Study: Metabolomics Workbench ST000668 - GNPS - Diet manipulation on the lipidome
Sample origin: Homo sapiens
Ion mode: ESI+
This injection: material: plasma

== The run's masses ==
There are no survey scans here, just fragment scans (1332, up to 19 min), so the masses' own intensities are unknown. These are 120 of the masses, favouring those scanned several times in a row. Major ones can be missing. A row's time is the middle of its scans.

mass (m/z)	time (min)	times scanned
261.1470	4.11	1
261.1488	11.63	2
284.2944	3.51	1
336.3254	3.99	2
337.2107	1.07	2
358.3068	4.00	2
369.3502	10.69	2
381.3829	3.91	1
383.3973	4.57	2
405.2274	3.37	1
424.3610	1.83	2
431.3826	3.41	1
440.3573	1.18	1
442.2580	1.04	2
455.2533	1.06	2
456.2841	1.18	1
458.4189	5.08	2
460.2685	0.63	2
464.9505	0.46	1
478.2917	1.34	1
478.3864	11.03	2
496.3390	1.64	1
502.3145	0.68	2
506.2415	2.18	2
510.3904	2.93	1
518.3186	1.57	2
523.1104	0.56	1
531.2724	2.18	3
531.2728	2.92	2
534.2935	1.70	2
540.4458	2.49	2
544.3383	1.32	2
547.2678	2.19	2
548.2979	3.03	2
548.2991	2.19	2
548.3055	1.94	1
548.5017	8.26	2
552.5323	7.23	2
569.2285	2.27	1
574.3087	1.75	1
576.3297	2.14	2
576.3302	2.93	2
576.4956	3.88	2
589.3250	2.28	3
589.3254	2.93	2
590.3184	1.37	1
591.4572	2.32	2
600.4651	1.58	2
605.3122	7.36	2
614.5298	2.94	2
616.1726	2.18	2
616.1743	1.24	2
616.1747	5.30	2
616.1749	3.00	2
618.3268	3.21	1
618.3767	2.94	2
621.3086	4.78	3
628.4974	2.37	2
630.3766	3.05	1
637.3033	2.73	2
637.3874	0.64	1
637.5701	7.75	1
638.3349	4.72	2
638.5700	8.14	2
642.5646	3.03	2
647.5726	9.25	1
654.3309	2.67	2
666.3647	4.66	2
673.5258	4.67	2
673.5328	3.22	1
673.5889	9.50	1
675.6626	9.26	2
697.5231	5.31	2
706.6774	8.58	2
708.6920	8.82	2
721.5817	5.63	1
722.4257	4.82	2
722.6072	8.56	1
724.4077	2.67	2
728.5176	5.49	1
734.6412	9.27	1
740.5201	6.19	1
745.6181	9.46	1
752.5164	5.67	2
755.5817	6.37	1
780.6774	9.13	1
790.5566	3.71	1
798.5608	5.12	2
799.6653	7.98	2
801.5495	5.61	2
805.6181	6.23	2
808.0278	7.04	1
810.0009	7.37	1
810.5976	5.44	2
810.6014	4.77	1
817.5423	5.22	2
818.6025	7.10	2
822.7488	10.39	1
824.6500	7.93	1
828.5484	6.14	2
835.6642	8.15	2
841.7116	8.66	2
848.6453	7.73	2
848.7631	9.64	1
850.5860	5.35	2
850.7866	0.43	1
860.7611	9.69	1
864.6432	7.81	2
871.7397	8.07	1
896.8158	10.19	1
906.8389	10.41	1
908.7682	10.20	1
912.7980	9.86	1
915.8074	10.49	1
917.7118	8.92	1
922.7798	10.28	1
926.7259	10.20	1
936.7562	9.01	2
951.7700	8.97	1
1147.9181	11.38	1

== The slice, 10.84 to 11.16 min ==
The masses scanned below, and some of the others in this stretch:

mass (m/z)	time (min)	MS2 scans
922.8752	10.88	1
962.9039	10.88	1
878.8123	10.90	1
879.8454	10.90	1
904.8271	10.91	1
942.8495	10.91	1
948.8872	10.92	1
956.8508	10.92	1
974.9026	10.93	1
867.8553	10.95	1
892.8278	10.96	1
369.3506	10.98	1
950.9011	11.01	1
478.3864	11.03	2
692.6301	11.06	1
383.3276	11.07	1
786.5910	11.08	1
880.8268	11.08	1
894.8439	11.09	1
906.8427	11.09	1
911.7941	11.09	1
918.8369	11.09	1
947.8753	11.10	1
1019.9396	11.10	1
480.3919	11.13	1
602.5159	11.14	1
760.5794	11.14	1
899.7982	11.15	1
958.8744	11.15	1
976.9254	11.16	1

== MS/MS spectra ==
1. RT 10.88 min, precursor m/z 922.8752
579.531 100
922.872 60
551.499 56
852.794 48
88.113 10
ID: Ion C58H116NO6+, likely [M+NH4]+ of C58H112O6; structure open.
Peak assignments: m/z 551.499 C35H67O4+; m/z 579.531 C37H71O4+; m/z 922.872 C58H116NO6+ (precursor)

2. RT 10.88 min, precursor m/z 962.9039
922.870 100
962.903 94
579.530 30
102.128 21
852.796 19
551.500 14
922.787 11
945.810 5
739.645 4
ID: Tentative composition C61H120NO6+. This scan alone may not settle the call.

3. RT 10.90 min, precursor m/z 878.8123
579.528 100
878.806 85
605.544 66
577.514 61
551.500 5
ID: [M+NH4]+ of TG 52:1, C55H104O6 (rule-based lipid annotation).
Peak assignments: m/z 551.500 C35H67O4+; m/z 878.806 C55H108NO6+ (precursor)

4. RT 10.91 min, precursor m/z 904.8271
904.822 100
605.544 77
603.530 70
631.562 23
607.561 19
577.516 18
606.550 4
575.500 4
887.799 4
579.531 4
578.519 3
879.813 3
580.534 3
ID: [M+NH4]+ of TG 54:2, C57H106O6 (rule-based lipid annotation).
Peak assignments: m/z 575.500 C37H67O4+; m/z 577.516 C37H69O4+; m/z 579.531 C37H71O4+; m/z 603.530 C39H71O4+; m/z 607.561 C39H75O4+; m/z 631.562 C41H75O4+; m/z 887.799 C57H107O6+ loss of NH3; m/z 904.822 C57H110NO6+ (precursor)

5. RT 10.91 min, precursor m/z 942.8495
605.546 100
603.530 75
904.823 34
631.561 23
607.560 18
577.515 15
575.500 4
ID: Tentative composition C60H112NO6+.
Peak assignments: m/z 577.515 C37H69O4+; m/z 603.530 C39H71O4+; m/z 605.546 C39H73O4+; m/z 631.561 C41H75O4+

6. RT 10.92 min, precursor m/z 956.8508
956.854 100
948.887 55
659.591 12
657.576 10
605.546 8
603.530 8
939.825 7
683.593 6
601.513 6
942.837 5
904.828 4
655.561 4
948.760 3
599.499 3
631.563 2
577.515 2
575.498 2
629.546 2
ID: Tentative composition C61H112NO6+. The selected precursor is its M+2 isotope peak.

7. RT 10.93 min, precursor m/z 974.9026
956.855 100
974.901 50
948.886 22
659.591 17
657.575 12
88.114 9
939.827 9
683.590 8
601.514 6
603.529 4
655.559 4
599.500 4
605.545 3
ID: Tentative composition C62H120NO6+. Some main peaks are unassigned, so the spectrum may be mixed.

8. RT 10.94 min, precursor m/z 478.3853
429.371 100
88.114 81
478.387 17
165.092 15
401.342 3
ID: Tentative composition C29H52NO4+.

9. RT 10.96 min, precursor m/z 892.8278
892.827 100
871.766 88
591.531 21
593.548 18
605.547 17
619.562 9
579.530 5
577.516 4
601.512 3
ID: Lipid: TG 53:1 (C56H106O6, [M+NH4]+).
Peak assignments: m/z 577.516 C37H69O4+; m/z 579.530 C37H71O4+; m/z 591.531 C38H71O4+; m/z 593.548 C38H73O4+; m/z 605.547 C39H73O4+; m/z 619.562 C40H75O4+; m/z 892.827 C56H110NO6+ (precursor)

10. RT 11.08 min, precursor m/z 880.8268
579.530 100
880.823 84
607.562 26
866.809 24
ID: [M+NH4]+ of TG 52:0, C55H106O6 (rule-based lipid annotation). Sum composition; the individual chains are not resolved.
Peak assignments: m/z 607.562 C39H75O4+; m/z 880.823 C55H110NO6+ (precursor)

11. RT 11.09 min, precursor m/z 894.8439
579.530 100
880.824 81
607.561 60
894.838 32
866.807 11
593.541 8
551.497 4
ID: Level 3: TG 53:0 | C56H108O6 | [M+NH4]+. Sum composition; the individual chains are not resolved.
Peak assignments: m/z 607.561 C39H75O4+; m/z 894.838 C56H112NO6+ (precursor)

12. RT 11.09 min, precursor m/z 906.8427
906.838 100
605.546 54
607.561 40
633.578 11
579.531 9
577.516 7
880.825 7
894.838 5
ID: Lipid: TG 54:1 (C57H108O6, [M+NH4]+). Only the total of carbons and double bonds is known.
Peak assignments: m/z 577.516 C37H69O4+; m/z 579.531 C37H71O4+; m/z 605.546 C39H73O4+; m/z 607.561 C39H75O4+; m/z 633.578 C41H77O4+; m/z 906.838 C57H112NO6+ (precursor)

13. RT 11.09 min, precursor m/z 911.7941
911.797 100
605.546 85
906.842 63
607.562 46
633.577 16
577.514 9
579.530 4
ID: Elutes with scan 12, and together they fit one molecule, C57H108O6, as [M+NH4]+ there and [M+Na]+ here. That would make the ion C57H108NaO6+.
Peak assignments: m/z 577.514 C35H70NaO4+; m/z 911.797 C57H108NaO6+ (precursor)

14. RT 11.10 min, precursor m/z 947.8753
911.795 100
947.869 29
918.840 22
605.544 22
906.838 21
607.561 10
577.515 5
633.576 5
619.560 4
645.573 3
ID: Tentative composition C59H115N2O6+. This ion alone may not settle the call. Some main peaks are unassigned, so the spectrum may be mixed.

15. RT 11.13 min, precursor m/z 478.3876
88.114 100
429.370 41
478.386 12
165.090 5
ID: Tentative composition C29H52NO4+. This scan alone may not settle the call. Some main peaks are unassigned, so the spectrum may be mixed.

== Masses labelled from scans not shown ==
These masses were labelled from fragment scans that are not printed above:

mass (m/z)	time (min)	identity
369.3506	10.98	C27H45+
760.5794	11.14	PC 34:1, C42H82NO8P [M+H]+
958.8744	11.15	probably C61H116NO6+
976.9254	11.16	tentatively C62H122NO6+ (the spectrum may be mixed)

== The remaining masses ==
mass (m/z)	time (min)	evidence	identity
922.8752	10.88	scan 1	probably C58H112O6 [M+NH4]+
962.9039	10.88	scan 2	tentatively C61H120NO6+
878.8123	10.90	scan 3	TG 52:1, C55H104O6 [M+NH4]+
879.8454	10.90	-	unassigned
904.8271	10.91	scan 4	TG 54:2, C57H106O6 [M+NH4]+
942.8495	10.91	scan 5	tentatively C60H112NO6+
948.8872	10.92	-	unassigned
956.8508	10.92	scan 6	perhaps an isotope peak of C61H112NO6+
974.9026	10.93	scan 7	tentatively C62H120NO6+ (the spectrum may be mixed)
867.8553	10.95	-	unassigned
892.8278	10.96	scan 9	TG 53:1, C56H106O6 [M+NH4]+
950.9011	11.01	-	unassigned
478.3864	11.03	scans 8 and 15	tentatively C29H52NO4+
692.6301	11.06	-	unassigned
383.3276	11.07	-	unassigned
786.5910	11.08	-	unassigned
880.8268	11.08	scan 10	TG 52:0, C55H106O6 [M+NH4]+
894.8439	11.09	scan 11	TG 53:0, C56H108O6 [M+NH4]+
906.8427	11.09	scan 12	TG 54:1, C57H108O6 [M+NH4]+
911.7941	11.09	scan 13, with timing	probably [M+Na]+ of the molecule that gives 906.8427 (TG 54:1)
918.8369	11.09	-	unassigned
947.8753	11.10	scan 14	tentatively C59H115N2O6+ (the spectrum may be mixed)
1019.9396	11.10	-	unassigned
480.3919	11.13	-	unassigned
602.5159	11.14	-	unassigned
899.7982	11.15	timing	probably [M+Na]+ of the molecule that gives 894.8439 (TG 53:0)

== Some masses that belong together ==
- At 11.09 min, 2 masses probably come from one molecule, TG 53:0 (C56H108O6): 894.8439 [M+NH4]+ and 899.7982 [M+Na]+.
- At 11.09 min, 2 masses probably come from one molecule, TG 54:1 (C57H108O6): 906.8427 [M+NH4]+ and 911.7941 [M+Na]+.